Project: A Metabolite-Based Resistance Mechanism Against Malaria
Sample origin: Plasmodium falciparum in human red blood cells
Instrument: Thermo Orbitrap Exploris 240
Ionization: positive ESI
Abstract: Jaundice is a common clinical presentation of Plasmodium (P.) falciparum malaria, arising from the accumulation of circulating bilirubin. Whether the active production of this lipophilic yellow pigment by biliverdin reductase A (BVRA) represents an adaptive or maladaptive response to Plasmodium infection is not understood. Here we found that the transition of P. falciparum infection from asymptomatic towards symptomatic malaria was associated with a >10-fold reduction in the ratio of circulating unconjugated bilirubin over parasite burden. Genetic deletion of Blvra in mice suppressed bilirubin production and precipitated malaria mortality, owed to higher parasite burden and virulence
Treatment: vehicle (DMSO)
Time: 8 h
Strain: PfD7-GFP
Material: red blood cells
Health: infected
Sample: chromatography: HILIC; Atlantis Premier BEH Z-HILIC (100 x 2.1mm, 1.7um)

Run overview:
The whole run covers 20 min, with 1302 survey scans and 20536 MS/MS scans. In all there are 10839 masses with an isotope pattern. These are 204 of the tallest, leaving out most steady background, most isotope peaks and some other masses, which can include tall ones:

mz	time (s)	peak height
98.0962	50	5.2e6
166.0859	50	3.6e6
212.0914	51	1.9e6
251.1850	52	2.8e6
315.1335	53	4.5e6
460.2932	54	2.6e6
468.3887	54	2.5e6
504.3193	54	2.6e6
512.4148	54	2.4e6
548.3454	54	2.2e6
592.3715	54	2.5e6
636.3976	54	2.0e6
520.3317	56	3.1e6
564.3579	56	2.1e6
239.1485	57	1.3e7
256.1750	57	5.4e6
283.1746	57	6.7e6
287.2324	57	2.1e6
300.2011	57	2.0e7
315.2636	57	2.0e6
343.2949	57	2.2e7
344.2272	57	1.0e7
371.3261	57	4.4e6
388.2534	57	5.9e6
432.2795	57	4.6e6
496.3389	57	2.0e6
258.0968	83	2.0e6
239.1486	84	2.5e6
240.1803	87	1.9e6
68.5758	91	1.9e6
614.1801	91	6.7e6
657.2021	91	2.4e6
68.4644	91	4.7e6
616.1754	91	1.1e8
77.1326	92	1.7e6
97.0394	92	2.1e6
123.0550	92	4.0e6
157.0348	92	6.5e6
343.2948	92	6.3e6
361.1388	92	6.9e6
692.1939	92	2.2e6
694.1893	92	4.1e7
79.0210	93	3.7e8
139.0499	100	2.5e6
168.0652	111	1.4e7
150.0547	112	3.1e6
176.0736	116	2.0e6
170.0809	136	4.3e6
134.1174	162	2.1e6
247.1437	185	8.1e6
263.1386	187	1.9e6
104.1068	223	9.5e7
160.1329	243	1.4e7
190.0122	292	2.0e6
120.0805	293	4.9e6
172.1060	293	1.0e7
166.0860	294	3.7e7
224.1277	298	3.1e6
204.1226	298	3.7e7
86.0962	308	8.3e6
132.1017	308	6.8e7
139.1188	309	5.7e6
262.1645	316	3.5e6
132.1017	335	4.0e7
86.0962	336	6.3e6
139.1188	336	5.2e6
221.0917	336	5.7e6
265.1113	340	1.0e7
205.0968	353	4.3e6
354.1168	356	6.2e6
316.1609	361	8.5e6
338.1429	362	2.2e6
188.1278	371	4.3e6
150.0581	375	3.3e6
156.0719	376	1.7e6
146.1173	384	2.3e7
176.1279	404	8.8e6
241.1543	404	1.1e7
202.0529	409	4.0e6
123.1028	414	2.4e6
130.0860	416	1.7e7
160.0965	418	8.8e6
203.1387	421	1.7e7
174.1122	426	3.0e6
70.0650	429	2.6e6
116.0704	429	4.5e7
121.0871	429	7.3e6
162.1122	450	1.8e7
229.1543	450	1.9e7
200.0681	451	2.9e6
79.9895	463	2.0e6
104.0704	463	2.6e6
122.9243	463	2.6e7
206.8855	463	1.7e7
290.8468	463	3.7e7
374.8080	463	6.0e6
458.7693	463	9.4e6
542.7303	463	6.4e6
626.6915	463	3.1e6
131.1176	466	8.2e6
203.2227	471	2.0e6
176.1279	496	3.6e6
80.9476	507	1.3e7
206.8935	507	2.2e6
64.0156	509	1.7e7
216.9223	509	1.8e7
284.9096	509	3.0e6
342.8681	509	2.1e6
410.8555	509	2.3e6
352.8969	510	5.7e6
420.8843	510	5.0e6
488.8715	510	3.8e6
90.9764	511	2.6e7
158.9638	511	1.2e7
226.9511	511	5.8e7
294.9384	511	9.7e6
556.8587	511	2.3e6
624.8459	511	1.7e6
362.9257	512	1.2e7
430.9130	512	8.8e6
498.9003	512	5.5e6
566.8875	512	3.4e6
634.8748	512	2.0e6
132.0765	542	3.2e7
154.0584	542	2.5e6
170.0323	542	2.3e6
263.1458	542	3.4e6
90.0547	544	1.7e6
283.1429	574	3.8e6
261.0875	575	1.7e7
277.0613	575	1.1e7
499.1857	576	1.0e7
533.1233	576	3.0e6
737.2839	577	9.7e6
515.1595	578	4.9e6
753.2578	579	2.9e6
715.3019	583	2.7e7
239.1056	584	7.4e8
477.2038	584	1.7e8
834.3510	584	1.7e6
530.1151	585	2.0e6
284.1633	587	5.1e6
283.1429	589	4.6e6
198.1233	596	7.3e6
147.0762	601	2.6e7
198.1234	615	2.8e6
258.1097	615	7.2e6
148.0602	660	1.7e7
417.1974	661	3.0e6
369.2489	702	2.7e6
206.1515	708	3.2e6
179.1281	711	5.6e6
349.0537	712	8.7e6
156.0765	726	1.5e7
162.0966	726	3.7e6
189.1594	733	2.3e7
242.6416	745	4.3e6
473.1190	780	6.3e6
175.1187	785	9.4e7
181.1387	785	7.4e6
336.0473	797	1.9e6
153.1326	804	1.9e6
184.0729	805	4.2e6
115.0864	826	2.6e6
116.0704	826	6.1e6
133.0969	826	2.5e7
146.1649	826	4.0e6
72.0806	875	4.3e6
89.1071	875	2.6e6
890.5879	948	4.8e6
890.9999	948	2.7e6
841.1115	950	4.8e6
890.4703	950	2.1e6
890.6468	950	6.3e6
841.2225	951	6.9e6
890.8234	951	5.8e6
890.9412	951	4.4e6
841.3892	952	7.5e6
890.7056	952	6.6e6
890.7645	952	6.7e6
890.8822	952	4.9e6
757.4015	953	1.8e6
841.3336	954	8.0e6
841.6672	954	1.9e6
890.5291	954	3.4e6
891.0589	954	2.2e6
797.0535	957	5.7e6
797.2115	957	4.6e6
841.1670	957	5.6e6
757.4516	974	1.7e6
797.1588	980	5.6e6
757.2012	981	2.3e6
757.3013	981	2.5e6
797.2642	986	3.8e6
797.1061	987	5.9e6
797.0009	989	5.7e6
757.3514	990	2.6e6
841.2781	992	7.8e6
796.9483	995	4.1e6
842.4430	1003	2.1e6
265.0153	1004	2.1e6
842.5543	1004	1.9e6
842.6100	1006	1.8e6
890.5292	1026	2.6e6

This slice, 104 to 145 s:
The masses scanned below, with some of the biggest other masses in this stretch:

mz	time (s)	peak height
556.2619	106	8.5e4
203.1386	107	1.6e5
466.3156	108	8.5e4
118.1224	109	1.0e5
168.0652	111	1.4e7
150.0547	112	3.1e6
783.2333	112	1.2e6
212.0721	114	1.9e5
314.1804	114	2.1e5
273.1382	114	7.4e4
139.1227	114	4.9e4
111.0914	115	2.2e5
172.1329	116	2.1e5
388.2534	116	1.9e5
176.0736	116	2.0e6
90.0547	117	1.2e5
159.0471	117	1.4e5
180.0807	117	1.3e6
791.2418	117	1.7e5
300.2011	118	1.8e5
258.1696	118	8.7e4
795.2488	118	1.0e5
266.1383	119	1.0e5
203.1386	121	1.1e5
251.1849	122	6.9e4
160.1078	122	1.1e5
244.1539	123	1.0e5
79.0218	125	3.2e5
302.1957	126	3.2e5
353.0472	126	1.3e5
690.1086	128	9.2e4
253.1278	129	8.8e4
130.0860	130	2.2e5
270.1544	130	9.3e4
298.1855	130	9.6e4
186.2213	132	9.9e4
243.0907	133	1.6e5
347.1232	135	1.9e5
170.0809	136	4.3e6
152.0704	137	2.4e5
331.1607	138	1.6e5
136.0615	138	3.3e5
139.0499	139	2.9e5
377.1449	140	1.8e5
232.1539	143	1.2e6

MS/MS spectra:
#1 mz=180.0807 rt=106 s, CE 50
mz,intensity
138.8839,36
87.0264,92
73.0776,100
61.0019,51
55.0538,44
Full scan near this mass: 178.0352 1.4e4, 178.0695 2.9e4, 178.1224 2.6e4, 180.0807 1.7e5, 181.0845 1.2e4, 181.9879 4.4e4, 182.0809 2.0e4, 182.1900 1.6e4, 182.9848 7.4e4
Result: Tentative composition C13H10N+. Possibly formed in the source. Much of the strong signal is not assigned to this ion.

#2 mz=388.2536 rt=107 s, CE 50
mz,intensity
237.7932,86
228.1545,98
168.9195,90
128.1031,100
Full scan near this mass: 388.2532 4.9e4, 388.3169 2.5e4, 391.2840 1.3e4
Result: Tentative composition C16H38NO9+. This scan alone may not settle the call. Much of the strong signal is not assigned to this ion.

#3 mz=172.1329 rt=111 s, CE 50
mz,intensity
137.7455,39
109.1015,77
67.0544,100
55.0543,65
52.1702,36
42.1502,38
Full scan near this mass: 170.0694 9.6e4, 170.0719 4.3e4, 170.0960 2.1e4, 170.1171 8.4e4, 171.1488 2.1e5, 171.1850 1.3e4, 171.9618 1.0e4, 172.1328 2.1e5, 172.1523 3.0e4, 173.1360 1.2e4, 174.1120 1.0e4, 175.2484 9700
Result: Ion formula C9H18NO2+; adduct and structure open.
Assigned peaks: 55.0543 = C4H7+; 67.0544 = C5H7+; 109.1015 = C8H13+ (CH5NO2 lost)

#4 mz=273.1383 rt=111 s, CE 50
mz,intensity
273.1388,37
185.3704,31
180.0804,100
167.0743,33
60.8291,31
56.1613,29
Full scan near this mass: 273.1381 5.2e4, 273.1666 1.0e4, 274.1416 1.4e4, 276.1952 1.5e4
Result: Likely formula C19H16N2 ([M+H]+, ion C19H17N2+).

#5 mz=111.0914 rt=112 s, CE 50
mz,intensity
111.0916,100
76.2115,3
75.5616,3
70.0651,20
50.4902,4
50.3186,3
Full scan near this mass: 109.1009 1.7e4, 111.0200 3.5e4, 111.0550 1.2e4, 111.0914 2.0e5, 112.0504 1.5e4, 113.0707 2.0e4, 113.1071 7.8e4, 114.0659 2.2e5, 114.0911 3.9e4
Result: Ion formula C6H11N2+; adduct and structure open. This scan alone may not settle the call.
Assigned peaks: 70.0651 = C4H8N+ (C2H3N lost); 111.0916 = precursor

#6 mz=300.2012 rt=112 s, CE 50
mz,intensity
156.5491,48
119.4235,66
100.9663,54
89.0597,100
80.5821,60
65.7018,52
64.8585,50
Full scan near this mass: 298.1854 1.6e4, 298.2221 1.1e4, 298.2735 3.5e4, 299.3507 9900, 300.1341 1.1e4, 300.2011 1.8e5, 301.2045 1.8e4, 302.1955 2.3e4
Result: Ion formula C12H30NO7+; adduct and structure open. Another ion of the same compound would help confirm this. Much of the strong signal is not assigned to this ion.

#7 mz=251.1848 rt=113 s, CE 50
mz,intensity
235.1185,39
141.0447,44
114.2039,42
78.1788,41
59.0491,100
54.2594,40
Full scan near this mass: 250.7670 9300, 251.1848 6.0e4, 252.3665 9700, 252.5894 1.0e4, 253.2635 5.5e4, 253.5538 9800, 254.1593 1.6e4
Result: Tentative composition C12H27O5+. Much of the strong signal is not assigned to this ion.

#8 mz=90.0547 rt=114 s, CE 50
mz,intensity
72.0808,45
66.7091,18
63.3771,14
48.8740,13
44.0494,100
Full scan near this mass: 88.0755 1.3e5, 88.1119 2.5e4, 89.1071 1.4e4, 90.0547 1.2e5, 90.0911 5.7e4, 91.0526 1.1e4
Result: Ion formula C3H8NO2+; adduct and structure open. Possibly formed in the source.
Assigned peaks: 44.0494 = C2H6N+ (CH2O2 lost)

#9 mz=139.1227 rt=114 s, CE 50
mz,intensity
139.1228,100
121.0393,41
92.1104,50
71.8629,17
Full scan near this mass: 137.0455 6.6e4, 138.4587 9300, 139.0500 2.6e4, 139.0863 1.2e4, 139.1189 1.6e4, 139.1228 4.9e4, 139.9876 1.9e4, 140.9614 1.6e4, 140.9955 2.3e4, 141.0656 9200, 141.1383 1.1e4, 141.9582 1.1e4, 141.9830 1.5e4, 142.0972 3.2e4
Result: Ion formula C8H15N2+; adduct and structure open. This scan alone may not settle the call. Much of the strong signal is not assigned to this ion. The spectrum may be mixed.

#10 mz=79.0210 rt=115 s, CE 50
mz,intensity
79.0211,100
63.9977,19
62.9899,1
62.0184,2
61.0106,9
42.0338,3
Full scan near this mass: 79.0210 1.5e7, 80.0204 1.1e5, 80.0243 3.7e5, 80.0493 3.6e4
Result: [M+H]+ of C2H6OS, probably Dimethyl sulfoxide, C[S+](C)[O-].
Chance of each structure for C2H6OS [M+H]+: Dimethyl sulfoxide, C[S+](C)[O-] (0.89); not listed (0.11)
Assigned peaks: 61.0106 = C2H5S+ (H2O lost); 62.9899 = CH3OS+ (CH4 lost); 79.0211 = precursor

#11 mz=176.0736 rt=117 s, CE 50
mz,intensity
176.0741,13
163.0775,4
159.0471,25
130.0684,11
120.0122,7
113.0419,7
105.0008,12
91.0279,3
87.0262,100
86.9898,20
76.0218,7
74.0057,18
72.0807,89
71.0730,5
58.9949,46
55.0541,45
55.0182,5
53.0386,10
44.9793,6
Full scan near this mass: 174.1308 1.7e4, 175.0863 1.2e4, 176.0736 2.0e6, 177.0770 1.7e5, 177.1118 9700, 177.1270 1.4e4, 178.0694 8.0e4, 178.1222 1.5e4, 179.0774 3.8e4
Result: Likely formula C7H13NO2S ([M+H]+, ion C7H14NO2S+).
Chance of each structure for C7H13NO2S [M+H]+: 2-propyl-1,3-thiazolidine-4-carboxylic acid, CCCC1NC(C(=O)O)CS1 (0.42); 2-propan-2-yl-1,3-thiazolidine-4-carboxylic acid, CC(C)C1NC(C(=O)O)CS1 (0.15); not listed (0.43)
Assigned peaks: 44.9793 = CHS+; 53.0386 = C4H5+; 55.0182 = C3H3O+; 55.0541 = C4H7+; 58.9949 = C2H3S+; 72.0807 = C4H10N+; 74.0057 = C2H4NS+; 76.0218 = C2H6NS+; 86.9898 = C3H3OS+ (C4H11NO lost); 87.0262 = C4H7S+ (C3H7NO2 lost); 105.0008 = C3H5O2S+ (C4H9N lost); 113.0419 = C6H9S+ (CH5NO2 lost); 120.0122 = C3H6NO2S+ (C4H8 lost); 130.0684 = C6H12NS+ (CH2O2 lost); 159.0471 = C7H11O2S+ (NH3 lost); 176.0741 = precursor

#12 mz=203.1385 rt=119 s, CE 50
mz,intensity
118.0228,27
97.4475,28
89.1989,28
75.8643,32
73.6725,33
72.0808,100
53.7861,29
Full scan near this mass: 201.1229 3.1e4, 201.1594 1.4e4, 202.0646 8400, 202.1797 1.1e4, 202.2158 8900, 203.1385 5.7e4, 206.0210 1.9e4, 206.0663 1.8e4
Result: Ion formula C9H19N2O3+; adduct and structure open. This scan alone may not settle the call. Much of the strong signal is not assigned to this ion.

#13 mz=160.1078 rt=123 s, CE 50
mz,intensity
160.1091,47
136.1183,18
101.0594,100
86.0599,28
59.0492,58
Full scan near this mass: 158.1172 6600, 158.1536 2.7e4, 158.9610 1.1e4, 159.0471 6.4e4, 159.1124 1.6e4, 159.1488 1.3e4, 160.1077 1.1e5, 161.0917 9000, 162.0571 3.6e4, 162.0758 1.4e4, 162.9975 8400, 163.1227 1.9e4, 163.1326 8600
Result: Likely formula C6H13N3O2 ([M+H]+, ion C6H14N3O2+). Class: Carboxylic acids and derivatives.
Chance of each structure for C6H13N3O2 [M+H]+: Guanidinobutyric acid methyl ester, COC(=O)CCCNC(=N)N (0.49); not listed (0.51)
Assigned peaks: 59.0492 = C3H7O+; 86.0599 = C4H8NO+ (C2H6N2O lost); 101.0594 = C5H9O2+ (CH5N3 lost); 160.1091 = precursor

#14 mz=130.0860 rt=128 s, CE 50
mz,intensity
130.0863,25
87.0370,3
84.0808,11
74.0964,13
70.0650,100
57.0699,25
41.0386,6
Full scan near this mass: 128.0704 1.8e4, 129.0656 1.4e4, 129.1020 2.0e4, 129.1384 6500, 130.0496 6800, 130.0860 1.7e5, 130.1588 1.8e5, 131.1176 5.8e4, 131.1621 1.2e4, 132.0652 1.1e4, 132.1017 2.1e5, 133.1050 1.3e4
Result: Likely formula C6H11NO2 ([M+H]+, ion C6H12NO2+).
Chance of each structure for C6H11NO2 [M+H]+: O=C(O)CC1CCCN1 (0.05); Methyl D-prolinate, COC(=O)C1CCCN1 (0.05); not listed (0.90)
Assigned peaks: 41.0386 = C3H5+ (C3H7NO2 lost); 57.0699 = C4H9+ (C2H3NO2 lost); 70.0650 = C4H8N+ (C2H4O2 lost); 74.0964 = C4H12N+ (C2O2 lost); 84.0808 = C5H10N+ (CH2O2 lost); 130.0863 = precursor

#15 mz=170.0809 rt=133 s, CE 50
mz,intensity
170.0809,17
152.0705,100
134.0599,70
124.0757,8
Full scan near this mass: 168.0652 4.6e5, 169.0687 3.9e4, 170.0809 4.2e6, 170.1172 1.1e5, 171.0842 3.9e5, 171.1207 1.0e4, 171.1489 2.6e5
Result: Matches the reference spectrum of pyridoxine. Formula C8H11NO3, ion [M+H]+, structure c1nc(C)c(O)c(CO)c1CO.
Assigned peaks: 124.0757 = C7H10NO+ (CH2O2 lost); 134.0599 = C8H8NO+ (2 H2O lost); 152.0705 = C8H10NO2+ (H2O lost); 170.0809 = precursor

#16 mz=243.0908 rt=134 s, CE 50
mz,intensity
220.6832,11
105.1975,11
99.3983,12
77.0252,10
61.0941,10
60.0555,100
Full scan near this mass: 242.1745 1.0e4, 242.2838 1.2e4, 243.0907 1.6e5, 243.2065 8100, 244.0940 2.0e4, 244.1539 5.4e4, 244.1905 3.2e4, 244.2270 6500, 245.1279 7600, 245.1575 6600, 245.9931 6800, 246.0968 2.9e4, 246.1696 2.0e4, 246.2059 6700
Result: Tentative composition C17H11N2+. Possibly formed in the source. Much of the strong signal is not assigned to this ion.

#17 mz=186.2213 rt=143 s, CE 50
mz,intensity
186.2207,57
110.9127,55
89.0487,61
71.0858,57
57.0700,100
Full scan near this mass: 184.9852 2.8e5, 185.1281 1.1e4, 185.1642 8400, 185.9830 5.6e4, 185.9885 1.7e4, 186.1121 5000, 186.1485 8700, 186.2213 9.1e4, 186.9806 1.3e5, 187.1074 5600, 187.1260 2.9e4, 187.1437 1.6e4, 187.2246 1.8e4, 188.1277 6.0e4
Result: Ion formula C12H28N+; adduct and structure open.
Assigned peaks: 57.0700 = C4H9+; 71.0858 = C5H11+; 186.2207 = precursor

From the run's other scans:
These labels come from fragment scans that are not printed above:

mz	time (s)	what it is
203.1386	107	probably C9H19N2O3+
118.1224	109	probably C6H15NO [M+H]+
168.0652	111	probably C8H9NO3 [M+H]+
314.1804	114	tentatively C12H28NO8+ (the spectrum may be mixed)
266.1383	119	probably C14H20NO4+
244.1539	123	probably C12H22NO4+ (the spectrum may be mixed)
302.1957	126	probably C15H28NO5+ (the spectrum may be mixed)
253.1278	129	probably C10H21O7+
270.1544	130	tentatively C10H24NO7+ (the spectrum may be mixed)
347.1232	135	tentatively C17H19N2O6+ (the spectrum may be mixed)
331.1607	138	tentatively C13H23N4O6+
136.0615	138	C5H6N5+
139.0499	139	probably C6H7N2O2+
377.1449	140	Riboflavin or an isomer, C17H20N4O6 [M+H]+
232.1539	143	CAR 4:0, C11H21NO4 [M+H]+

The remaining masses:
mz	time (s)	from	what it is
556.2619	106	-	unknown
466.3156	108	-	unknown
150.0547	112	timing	probably [M+H-H2O]+ of the molecule that gives 168.0652 (C8H9NO3)
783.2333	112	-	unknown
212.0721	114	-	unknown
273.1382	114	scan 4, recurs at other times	probably C19H16N2 [M+H]+ (perhaps background, or a peak's tail)
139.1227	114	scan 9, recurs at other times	probably C8H15N2+ (the spectrum may be mixed) (perhaps background, or a peak's tail)
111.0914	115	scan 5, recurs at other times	probably C6H11N2+ (perhaps background, or a peak's tail)
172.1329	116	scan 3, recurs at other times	C9H18NO2+ (perhaps background, or a peak's tail)
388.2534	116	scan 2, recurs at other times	tentatively C16H38NO9+ (the spectrum may be mixed) (perhaps background, or a peak's tail)
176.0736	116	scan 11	probably C7H13NO2S [M+H]+
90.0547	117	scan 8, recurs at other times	C3H8NO2+ (perhaps background, or a peak's tail)
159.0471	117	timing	probably [M+H-NH3]+ of the molecule that gives 176.0736 (C7H13NO2S)
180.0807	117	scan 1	tentatively C13H10N+ (the spectrum may be mixed)
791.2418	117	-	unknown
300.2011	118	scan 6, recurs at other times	probably C12H30NO7+ (the spectrum may be mixed) (perhaps background, or a peak's tail)
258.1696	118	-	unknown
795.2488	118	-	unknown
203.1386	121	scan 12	probably C9H19N2O3+ (the spectrum may be mixed)
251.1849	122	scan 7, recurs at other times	tentatively C12H27O5+ (the spectrum may be mixed) (perhaps background, or a peak's tail)
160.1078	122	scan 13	probably C6H13N3O2 [M+H]+
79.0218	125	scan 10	likely Dimethyl sulfoxide, C2H6OS [M+H]+, usually a lab contaminant
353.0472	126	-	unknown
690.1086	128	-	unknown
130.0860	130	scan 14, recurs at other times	probably C6H11NO2 [M+H]+ (perhaps background, or a peak's tail)
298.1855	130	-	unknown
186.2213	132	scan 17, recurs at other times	C12H28N+ (perhaps background, or a peak's tail)
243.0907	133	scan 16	tentatively C17H11N2+ (the spectrum may be mixed)
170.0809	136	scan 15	putatively pyridoxine, C8H11NO3 [M+H]+
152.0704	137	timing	probably [M+H-H2O]+ of the molecule that gives 170.0809 (putatively pyridoxine)

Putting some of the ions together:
- At 111 s, 2 masses probably come from one molecule, C8H9NO3: 168.0652 [M+H]+ and 150.0547 [M+H-H2O]+.
- At 116 s, 2 masses probably come from one molecule, C7H13NO2S: 176.0736 [M+H]+ and 159.0471 [M+H-NH3]+.
- At 136 s, 2 masses probably come from one molecule, putatively pyridoxine (C8H11NO3): 170.0809 [M+H]+ and 152.0704 [M+H-H2O]+.